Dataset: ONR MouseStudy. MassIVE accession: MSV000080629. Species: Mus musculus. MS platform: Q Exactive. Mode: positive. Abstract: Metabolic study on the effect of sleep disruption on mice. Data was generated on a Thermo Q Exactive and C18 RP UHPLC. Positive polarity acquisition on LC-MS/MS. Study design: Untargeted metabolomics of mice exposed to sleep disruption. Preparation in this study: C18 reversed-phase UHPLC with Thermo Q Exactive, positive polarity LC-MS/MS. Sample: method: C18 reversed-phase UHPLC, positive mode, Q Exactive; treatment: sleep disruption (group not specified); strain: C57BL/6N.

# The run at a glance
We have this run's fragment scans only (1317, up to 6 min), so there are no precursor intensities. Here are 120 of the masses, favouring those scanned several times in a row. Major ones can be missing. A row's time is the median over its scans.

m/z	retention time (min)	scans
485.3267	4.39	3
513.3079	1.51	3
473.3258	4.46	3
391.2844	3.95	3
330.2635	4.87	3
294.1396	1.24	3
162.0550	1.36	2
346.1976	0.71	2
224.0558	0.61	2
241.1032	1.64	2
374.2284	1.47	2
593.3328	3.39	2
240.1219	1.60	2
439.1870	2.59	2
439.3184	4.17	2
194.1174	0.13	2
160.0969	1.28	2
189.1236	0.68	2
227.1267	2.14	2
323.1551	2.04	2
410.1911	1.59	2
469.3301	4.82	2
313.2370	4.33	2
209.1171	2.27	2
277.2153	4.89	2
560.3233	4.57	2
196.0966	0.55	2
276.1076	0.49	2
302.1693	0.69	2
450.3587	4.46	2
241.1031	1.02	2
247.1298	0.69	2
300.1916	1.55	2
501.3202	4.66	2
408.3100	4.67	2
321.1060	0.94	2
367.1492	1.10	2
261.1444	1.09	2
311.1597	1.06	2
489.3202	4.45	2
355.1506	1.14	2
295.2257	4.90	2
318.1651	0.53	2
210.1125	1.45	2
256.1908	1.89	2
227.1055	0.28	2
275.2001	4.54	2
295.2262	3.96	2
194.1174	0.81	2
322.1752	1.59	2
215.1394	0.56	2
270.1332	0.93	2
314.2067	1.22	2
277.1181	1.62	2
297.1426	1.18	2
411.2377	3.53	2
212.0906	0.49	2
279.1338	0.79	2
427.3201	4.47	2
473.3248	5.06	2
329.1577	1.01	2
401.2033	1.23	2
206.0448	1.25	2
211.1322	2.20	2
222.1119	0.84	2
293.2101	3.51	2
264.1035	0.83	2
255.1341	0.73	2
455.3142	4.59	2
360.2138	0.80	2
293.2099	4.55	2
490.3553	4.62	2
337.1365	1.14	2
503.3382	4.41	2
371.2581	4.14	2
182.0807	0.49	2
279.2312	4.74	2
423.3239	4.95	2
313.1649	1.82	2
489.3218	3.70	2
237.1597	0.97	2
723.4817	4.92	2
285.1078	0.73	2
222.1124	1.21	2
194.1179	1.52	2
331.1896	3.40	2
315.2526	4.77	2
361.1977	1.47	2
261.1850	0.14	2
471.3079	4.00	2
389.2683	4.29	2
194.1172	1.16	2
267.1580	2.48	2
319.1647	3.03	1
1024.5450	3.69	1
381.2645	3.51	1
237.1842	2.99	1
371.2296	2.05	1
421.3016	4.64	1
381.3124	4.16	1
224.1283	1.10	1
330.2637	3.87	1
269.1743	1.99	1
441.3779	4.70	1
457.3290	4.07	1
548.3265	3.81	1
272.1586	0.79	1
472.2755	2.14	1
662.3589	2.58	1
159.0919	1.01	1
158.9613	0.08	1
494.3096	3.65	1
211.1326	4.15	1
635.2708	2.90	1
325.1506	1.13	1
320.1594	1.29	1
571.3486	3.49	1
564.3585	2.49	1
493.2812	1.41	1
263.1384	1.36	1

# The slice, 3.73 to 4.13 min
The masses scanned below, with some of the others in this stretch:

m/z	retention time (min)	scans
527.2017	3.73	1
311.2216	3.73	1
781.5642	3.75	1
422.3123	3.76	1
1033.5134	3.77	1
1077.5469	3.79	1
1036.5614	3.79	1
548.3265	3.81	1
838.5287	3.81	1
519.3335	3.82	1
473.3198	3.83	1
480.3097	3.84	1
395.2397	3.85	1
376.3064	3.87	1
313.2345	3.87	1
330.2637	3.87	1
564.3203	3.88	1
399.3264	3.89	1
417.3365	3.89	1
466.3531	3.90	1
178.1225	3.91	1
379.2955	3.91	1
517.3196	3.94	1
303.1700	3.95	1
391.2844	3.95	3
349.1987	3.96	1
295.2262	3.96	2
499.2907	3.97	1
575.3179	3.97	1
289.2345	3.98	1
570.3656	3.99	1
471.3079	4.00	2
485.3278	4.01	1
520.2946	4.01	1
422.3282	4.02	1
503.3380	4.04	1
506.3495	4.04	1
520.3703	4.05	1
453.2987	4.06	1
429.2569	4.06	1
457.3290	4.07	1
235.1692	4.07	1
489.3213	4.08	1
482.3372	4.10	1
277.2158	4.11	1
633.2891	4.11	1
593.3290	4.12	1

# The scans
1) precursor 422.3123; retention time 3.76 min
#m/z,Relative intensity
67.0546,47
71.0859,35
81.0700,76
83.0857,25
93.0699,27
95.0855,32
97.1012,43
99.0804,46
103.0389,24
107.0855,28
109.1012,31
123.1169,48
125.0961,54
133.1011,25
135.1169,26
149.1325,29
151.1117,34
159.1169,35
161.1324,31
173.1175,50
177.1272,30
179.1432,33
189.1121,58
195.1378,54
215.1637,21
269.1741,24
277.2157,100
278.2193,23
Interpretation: Probably MG 18:1;O3, C21H40O7, as [M+NH4]+.
Peak formulas, by exact mass: 67.0546: C5H7+; 71.0859: C5H11+; 81.0700: C6H9+; 83.0857: C6H11+; 93.0699: C7H9+; 95.0855: C7H11+; 97.1012: C7H13+; 99.0804: C6H11O+; 103.0389: C4H7O3+; 107.0855: C8H11+; 109.1012: C8H13+; 123.1169: C9H15+; 125.0961: C8H13O+; 133.1011: C10H13+; 135.1169: C10H15+; 149.1325: C11H17+; 151.1117: C10H15O+; 159.1169: C12H15+; 161.1324: C12H17+; 173.1175: C9H17O3+; 177.1272: C12H17O+; 179.1432: C12H19O+; 189.1121: C9H17O4+; 195.1378: C12H19O2+; 215.1637: C12H23O3+; 277.2157: C18H29O2+

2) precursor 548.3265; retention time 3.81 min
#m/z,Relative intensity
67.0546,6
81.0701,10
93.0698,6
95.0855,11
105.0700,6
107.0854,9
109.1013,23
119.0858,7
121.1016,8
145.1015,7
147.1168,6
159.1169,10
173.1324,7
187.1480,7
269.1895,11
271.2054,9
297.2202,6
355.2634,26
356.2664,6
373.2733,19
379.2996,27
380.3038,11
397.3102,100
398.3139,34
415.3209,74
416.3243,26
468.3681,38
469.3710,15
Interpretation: Best ion formula, uncertain: C27H50NO8S+.

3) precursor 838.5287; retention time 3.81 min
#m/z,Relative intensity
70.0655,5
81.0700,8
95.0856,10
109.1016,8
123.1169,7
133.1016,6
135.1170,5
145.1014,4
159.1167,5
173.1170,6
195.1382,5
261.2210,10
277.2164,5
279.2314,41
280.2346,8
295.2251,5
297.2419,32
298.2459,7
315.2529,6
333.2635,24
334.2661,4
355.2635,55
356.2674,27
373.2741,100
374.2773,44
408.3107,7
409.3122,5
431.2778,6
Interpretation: Low-mass fragments fit 159.1167 C12H15+, 135.1170 C10H15+, 133.1016 C10H13+, 123.1169 C9H15+, 109.1016 C8H13+, 95.0856 C7H11+, 81.0700 C6H9+. No formula scored well. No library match.

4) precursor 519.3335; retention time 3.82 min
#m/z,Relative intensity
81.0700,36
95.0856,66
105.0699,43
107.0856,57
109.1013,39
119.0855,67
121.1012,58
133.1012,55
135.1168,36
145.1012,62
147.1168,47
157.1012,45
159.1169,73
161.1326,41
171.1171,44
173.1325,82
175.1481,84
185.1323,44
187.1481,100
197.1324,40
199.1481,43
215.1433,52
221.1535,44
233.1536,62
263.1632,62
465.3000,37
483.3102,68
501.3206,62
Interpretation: Best ion formula, uncertain: C30H47O7+.
Peak formulas, by exact mass: 81.0700: C6H9+; 95.0856: C7H11+; 105.0699: C8H9+; 107.0856: C8H11+; 109.1013: C8H13+; 119.0855: C9H11+; 121.1012: C9H13+; 133.1012: C10H13+; 135.1168: C10H15+; 145.1012: C11H13+; 147.1168: C11H15+; 157.1012: C12H13+; 159.1169: C12H15+; 161.1326: C12H17+; 171.1171: C13H15+; 173.1325: C13H17+; 175.1481: C13H19+; 185.1323: C14H17+; 187.1481: C14H19+; 197.1324: C15H17+; 199.1481: C15H19+; 215.1433: C15H19O+; 221.1535: C14H21O2+; 233.1536: C15H21O2+; 263.1632: C16H23O3+; 465.3000: C30H41O4+ loss of 3 H2O; 483.3102: C30H43O5+ loss of 2 H2O; 501.3206: C30H45O6+ loss of H2O

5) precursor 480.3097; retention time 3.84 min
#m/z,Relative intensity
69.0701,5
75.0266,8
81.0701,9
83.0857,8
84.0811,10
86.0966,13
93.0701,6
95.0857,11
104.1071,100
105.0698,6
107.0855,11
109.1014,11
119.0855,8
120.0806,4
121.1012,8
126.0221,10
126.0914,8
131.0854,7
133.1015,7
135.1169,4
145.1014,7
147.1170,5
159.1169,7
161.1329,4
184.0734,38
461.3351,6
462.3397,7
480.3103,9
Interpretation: lysophosphatidylcholine; LPC 15:1; C23H46NO7P; [M+H]+.
Peak formulas, by exact mass: 69.0701: C5H9+; 81.0701: C6H9+; 83.0857: C6H11+; 84.0811: C5H10N+; 86.0966: C5H12N+; 93.0701: C7H9+; 95.0857: C7H11+; 104.1071: C5H14NO+; 105.0698: C8H9+; 107.0855: C8H11+; 109.1014: C8H13+; 119.0855: C9H11+; 121.1012: C9H13+; 126.0914: C7H12NO+; 131.0854: C10H11+; 133.1015: C10H13+; 145.1014: C11H13+; 147.1170: C11H15+; 159.1169: C12H15+; 184.0734: C5H15NO4P+; 480.3103: C23H47NO7P+ precursor

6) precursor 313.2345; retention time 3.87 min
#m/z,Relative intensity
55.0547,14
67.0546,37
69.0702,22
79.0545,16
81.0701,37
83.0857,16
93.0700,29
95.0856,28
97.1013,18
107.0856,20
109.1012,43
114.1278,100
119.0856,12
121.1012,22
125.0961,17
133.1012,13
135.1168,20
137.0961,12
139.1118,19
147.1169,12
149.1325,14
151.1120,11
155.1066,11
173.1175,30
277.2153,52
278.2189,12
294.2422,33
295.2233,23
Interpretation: Neutral losses: H2O to 295.2233. Low-mass fragments fit 114.1278 C7H16N+, 109.1012 C8H13+, 107.0856 C8H11+, 97.1013 C7H13+, 95.0856 C7H11+, 93.0700 C7H9+, 83.0857 C6H11+, 81.0701 C6H9+, 79.0545 C6H7+, 69.0702 C5H9+, 67.0546 C5H7+, 55.0547 C4H7+. No formula scored well. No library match.

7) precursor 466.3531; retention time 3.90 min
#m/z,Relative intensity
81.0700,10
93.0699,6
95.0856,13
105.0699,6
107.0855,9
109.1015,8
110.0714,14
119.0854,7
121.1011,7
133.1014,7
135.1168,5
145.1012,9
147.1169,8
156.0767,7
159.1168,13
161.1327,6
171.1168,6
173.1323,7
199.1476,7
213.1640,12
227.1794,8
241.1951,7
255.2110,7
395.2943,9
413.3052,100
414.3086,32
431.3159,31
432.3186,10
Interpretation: Ion C27H48NO5+, likely [M+NH4]+ of C27H44O5; structure open. A better scan would help confirm this.
Chance of each structure for C27H44O5 [M+NH4]+: CC(=CCCC(C)C1CCC2C3C(O)CC4CC(O)CCC4(C)C3CC(O)C12C)C(=O)O: 0.12; CC(CCC(O)C(C)C(=O)O)C1CCC2C3C(O)C=C4CC(O)CCC4(C)C3CCC12C: 0.06; something else: 0.82
Peak formulas, by exact mass: 81.0700: C6H9+; 93.0699: C7H9+; 95.0856: C7H11+; 105.0699: C8H9+; 107.0855: C8H11+; 109.1015: C8H13+; 119.0854: C9H11+; 121.1011: C9H13+; 133.1014: C10H13+; 135.1168: C10H15+; 145.1012: C11H13+; 147.1169: C11H15+; 159.1168: C12H15+; 161.1327: C12H17+; 171.1168: C13H15+; 173.1323: C13H17+; 199.1476: C15H19+; 213.1640: C16H21+; 227.1794: C17H23+; 241.1951: C18H25+; 255.2110: C19H27+; 395.2943: C27H39O2+; 413.3052: C27H41O3+ loss of 2 H2O + NH3; 431.3159: C27H43O4+ loss of H2O + NH3

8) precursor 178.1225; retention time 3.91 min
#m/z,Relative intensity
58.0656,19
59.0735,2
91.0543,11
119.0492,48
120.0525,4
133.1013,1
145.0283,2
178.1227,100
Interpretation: The ion is C11H16NO+.
Chance of each structure for C11H16NO [M]+: (3-formylphenyl)methyl-trimethylazanium, C[N+](C)(C)Cc1cccc(C=O)c1: 0.34; (2-formylphenyl)methyl-trimethylazanium, C[N+](C)(C)Cc1ccccc1C=O: 0.27; trimethyl(phenacyl)azanium, C[N+](C)(C)CC(=O)c1ccccc1: 0.16; (4-formylphenyl)methyl-trimethylazanium, C[N+](C)(C)Cc1ccc(C=O)cc1: 0.04; something else: 0.19
Peak formulas, by exact mass: 58.0656: C3H8N+ loss of C8H8O; 91.0543: C7H7+ loss of C4H9NO; 119.0492: C8H7O+ loss of C3H9N; 178.1227: C11H16NO+ precursor

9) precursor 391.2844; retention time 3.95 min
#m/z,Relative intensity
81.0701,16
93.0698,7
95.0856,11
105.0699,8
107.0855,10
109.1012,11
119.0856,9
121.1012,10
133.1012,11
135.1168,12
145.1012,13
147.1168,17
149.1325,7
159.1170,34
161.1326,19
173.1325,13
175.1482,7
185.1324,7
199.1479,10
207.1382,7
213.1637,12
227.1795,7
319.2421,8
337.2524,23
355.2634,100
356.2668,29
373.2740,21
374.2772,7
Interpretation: The ion is C24H39O4+.
Peak formulas, by exact mass: 81.0701: C6H9+; 93.0698: C7H9+; 95.0856: C7H11+; 105.0699: C8H9+; 107.0855: C8H11+; 109.1012: C8H13+; 119.0856: C9H11+; 121.1012: C9H13+; 133.1012: C10H13+; 135.1168: C10H15+; 145.1012: C11H13+; 147.1168: C11H15+; 149.1325: C11H17+; 159.1170: C12H15+; 161.1326: C12H17+; 173.1325: C13H17+; 175.1482: C13H19+; 185.1324: C14H17+; 199.1479: C15H19+ loss of C9H20O4; 207.1382: C13H19O2+ loss of C11H20O2; 213.1637: C16H21+ loss of C8H18O4; 227.1795: C17H23+ loss of C7H16O4; 319.2421: C24H31+; 337.2524: C24H33O+ loss of 3 H2O; 355.2634: C24H35O2+ loss of 2 H2O; 373.2740: C24H37O3+ loss of H2O

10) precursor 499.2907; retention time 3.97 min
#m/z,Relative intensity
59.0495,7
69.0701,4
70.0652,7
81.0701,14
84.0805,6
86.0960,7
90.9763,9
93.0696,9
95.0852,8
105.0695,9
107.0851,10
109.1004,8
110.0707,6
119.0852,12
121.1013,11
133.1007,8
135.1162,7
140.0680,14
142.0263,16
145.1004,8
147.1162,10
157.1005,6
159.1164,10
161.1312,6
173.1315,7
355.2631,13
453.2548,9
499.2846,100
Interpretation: Low-mass fragments fit 173.1315 C13H17+, 159.1164 C12H15+, 157.1005 C12H13+, 147.1162 C11H15+, 145.1004 C11H13+, 135.1162 C10H15+, 133.1007 C10H13+, 121.1013 C9H13+, 119.0852 C9H11+, 110.0707 C5H8N3+, 109.1004 C8H13+, 107.0851 C8H11+, 105.0695 C8H9+, 95.0852 C7H11+, 93.0696 C7H9+, 86.0960 C5H12N+, 84.0805 C5H10N+, 81.0701 C6H9+, 70.0652 C4H8N+, 69.0701 C5H9+, 59.0495 C3H7O+. No formula scored well. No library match.

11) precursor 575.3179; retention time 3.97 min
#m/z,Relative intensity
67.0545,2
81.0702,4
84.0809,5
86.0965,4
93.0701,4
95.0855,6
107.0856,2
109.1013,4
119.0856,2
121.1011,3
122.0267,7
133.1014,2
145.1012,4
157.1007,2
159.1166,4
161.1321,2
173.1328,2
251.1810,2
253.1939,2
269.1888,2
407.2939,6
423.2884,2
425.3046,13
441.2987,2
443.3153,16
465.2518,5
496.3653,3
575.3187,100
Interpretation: Low-mass fragments fit 173.1328 C13H17+, 161.1321 C12H17+, 159.1166 C12H15+, 157.1007 C12H13+, 145.1012 C11H13+, 133.1014 C10H13+, 121.1011 C9H13+, 119.0856 C9H11+, 109.1013 C8H13+, 107.0856 C8H11+, 95.0855 C7H11+, 93.0701 C7H9+, 86.0965 C5H12N+, 84.0809 C5H10N+, 81.0702 C6H9+, 67.0545 C5H7+. No formula scored well. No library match.

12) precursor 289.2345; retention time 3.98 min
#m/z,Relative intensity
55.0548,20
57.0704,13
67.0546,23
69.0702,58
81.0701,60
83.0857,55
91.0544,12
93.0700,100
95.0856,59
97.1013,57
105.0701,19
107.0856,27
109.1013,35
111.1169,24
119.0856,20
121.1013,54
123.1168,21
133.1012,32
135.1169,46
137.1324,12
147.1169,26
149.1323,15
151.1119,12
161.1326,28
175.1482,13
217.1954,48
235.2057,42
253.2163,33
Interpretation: Low-mass fragments fit 83.0857 C6H11+, 81.0701 C6H9+, 69.0702 C5H9+, 67.0546 C5H7+, 57.0704 C4H9+, 55.0548 C4H7+. No formula scored well. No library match.

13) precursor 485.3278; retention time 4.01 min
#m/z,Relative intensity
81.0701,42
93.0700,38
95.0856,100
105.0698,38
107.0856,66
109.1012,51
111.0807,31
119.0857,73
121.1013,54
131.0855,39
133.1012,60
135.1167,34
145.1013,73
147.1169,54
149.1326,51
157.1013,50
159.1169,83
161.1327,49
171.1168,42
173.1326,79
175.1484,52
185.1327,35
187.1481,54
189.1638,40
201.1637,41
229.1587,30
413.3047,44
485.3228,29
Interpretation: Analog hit: Asiatic Acid | CC1CCC2(C(=O)O)CCC3(C)C(=CCC4C5(C)CC(O)C(O)C(C)(CO)C5CCC43C)C2C1C | [M+H-H2O]+ | delta +13.9793 | +O -H2. That gives C30H45O5+. The scaffold is a hypothesis.
Peak formulas, by exact mass: 81.0701: C6H9+; 93.0700: C7H9+; 95.0856: C7H11+; 105.0698: C8H9+; 107.0856: C8H11+; 109.1012: C8H13+; 119.0857: C9H11+; 121.1013: C9H13+; 131.0855: C10H11+; 133.1012: C10H13+; 135.1167: C10H15+; 145.1013: C11H13+; 147.1169: C11H15+; 149.1326: C11H17+; 157.1013: C12H13+; 159.1169: C12H15+; 161.1327: C12H17+; 171.1168: C13H15+; 173.1326: C13H17+; 175.1484: C13H19+; 187.1481: C14H19+; 189.1638: C14H21+; 201.1637: C15H21+; 229.1587: C16H21O+; 485.3228: C30H45O5+ precursor

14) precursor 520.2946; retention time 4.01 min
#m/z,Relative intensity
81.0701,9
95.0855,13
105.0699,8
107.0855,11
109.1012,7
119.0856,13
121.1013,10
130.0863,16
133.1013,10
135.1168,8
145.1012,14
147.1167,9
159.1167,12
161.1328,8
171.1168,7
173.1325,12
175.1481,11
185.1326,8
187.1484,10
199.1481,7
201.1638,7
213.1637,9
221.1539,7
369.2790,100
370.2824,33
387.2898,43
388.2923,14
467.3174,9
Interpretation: Ion C25H46NO8S+, likely [M+NH4]+ of C25H42O8S; structure open.

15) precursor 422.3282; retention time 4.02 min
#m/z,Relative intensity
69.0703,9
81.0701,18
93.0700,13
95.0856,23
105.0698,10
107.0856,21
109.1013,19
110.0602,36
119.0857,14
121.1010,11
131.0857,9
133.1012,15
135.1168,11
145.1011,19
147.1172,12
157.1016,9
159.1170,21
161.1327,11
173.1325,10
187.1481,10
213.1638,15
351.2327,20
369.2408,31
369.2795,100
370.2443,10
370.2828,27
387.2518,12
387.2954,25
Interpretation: Low-mass fragments fit 173.1325 C13H17+, 161.1327 C12H17+, 159.1170 C12H15+, 157.1016 C12H13+, 147.1172 C11H15+, 145.1011 C11H13+, 135.1168 C10H15+, 133.1012 C10H13+, 131.0857 C10H11+, 121.1010 C9H13+, 119.0857 C9H11+, 110.0602 C6H8NO+, 109.1013 C8H13+, 107.0856 C8H11+, 105.0698 C8H9+, 95.0856 C7H11+, 93.0700 C7H9+, 81.0701 C6H9+, 69.0703 C5H9+. No formula scored well. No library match.

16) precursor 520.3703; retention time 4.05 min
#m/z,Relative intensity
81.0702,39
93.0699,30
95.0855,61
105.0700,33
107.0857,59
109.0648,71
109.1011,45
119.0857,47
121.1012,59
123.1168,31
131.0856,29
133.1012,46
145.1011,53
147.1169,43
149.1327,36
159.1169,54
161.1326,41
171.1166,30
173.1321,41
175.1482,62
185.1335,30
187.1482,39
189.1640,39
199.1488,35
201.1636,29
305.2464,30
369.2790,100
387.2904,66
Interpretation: Low-mass fragments fit 173.1321 C13H17+, 171.1166 C13H15+, 161.1326 C12H17+, 159.1169 C12H15+, 149.1327 C11H17+, 147.1169 C11H15+, 145.1011 C11H13+, 133.1012 C10H13+, 131.0856 C10H11+, 123.1168 C9H15+, 121.1012 C9H13+, 119.0857 C9H11+, 109.1011 C8H13+, 109.0648 C7H9O+, 107.0857 C8H11+, 105.0700 C8H9+, 95.0855 C7H11+, 93.0699 C7H9+, 81.0702 C6H9+. No formula scored well. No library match.

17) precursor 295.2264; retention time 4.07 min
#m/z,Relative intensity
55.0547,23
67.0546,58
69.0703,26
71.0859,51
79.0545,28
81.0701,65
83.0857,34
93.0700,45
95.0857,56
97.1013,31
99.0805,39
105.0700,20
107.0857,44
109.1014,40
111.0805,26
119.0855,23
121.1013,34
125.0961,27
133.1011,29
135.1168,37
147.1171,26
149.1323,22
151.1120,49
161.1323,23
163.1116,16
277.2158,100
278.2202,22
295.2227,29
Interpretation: The ion is C18H31O3+.
Peak formulas, by exact mass: 55.0547: C4H7+; 67.0546: C5H7+; 69.0703: C5H9+; 71.0859: C5H11+; 79.0545: C6H7+; 81.0701: C6H9+; 83.0857: C6H11+; 93.0700: C7H9+; 95.0857: C7H11+; 97.1013: C7H13+ loss of C11H18O3; 99.0805: C6H11O+ loss of C12H20O2; 105.0700: C8H9+ loss of C10H22O3; 107.0857: C8H11+ loss of C10H20O3; 109.1014: C8H13+ loss of C10H18O3; 111.0805: C7H11O+ loss of C11H20O2; 119.0855: C9H11+ loss of C9H20O3; 121.1013: C9H13+ loss of C9H18O3; 125.0961: C8H13O+ loss of C10H18O2; 133.1011: C10H13+ loss of C8H18O3; 135.1168: C10H15+ loss of C8H16O3; 147.1171: C11H15+ loss of C7H16O3; 149.1323: C11H17+ loss of C7H14O3; 151.1120: C10H15O+ loss of C8H16O2; 161.1323: C12H17+ loss of C6H14O3; 163.1116: C11H15O+ loss of C7H16O2; 277.2158: C18H29O2+ loss of H2O

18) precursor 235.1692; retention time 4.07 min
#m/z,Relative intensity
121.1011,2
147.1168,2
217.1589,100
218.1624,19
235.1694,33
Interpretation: Tentatively Valerenic acid, CC(=CC1CCC(C)C2CCC(C)=C12)C(=O)O or a related isomer (C15H22O2, [M+H]+).
Chance of each structure for C15H22O2 [M+H]+: Valerenic acid, CC(=CC1CCC(C)C2CCC(C)=C12)C(=O)O: 0.44; something else: 0.56
Peak formulas, by exact mass: 217.1589: C15H21O+ loss of H2O; 235.1694: C15H23O2+ precursor

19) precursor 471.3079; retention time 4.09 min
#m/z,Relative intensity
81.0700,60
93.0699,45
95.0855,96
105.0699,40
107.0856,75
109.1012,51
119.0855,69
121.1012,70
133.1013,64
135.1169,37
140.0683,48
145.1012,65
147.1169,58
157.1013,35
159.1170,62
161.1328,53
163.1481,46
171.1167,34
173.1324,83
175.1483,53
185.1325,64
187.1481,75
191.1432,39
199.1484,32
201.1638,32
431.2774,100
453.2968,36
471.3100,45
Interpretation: Ion C29H43O5+, likely [M+H]+ of C29H42O5; structure open.
Peak formulas, by exact mass: 81.0700: C6H9+; 93.0699: C7H9+; 95.0855: C7H11+; 105.0699: C8H9+; 107.0856: C8H11+; 109.1012: C8H13+; 119.0855: C9H11+; 121.1012: C9H13+; 133.1013: C10H13+; 135.1169: C10H15+; 145.1012: C11H13+; 147.1169: C11H15+; 157.1013: C12H13+; 159.1170: C12H15+; 161.1328: C12H17+; 163.1481: C12H19+; 171.1167: C13H15+; 173.1324: C13H17+; 175.1483: C13H19+; 185.1325: C14H17+; 187.1481: C14H19+; 191.1432: C13H19O+; 199.1484: C15H19+; 201.1638: C15H21+; 431.2774: C26H39O5+ loss of C3H4; 471.3100: C29H43O5+ precursor

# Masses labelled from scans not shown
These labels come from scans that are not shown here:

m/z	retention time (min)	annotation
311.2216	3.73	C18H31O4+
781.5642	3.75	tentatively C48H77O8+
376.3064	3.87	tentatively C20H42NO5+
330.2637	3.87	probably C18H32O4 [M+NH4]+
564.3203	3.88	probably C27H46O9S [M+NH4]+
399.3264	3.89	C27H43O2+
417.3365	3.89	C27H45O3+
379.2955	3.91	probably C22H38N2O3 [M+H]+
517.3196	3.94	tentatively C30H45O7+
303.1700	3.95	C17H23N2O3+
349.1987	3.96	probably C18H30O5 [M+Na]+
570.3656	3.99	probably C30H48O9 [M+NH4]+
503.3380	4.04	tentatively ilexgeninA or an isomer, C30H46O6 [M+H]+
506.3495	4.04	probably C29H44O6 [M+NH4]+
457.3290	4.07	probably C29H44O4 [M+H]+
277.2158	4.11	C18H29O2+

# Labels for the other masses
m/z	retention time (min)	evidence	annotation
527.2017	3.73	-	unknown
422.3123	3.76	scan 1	likely MG 18:1;O3, C21H40O7 [M+NH4]+
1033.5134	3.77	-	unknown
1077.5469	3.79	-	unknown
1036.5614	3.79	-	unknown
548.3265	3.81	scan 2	tentatively C27H50NO8S+
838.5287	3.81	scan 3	unknown
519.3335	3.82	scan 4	tentatively C30H47O7+
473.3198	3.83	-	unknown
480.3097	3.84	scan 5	LPC 15:1, C23H46NO7P [M+H]+
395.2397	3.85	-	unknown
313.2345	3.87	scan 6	unknown
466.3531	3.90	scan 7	probably C27H44O5 [M+NH4]+
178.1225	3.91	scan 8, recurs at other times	C11H16NO+ (perhaps background, or a peak's tail)
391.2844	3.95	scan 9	C24H39O4+
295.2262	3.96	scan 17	C18H31O3+
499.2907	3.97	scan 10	unknown
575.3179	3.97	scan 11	unknown
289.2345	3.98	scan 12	unknown
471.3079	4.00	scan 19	probably C29H42O5 [M+H]+
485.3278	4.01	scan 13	C30H45O5+
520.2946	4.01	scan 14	probably C25H42O8S [M+NH4]+
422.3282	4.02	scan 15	unknown
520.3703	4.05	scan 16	unknown
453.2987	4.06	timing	probably [M+H-H2O]+ of the molecule that gives 471.3079 (C29H42O5)
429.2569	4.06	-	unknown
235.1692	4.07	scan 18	tentatively Valerenic acid or an isomer, C15H22O2 [M+H]+
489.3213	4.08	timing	probably [M+H]+ of the molecule that gives 506.3495 (C29H44O6)
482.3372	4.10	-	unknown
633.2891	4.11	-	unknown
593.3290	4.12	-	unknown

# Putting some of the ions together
- At 4.00 min, 2 masses probably come from one molecule, C29H42O5: 471.3079 [M+H]+ and 453.2987 [M+H-H2O]+.
- At 4.04 min, 2 masses probably come from one molecule, C29H44O6: 506.3495 [M+NH4]+ and 489.3213 [M+H]+.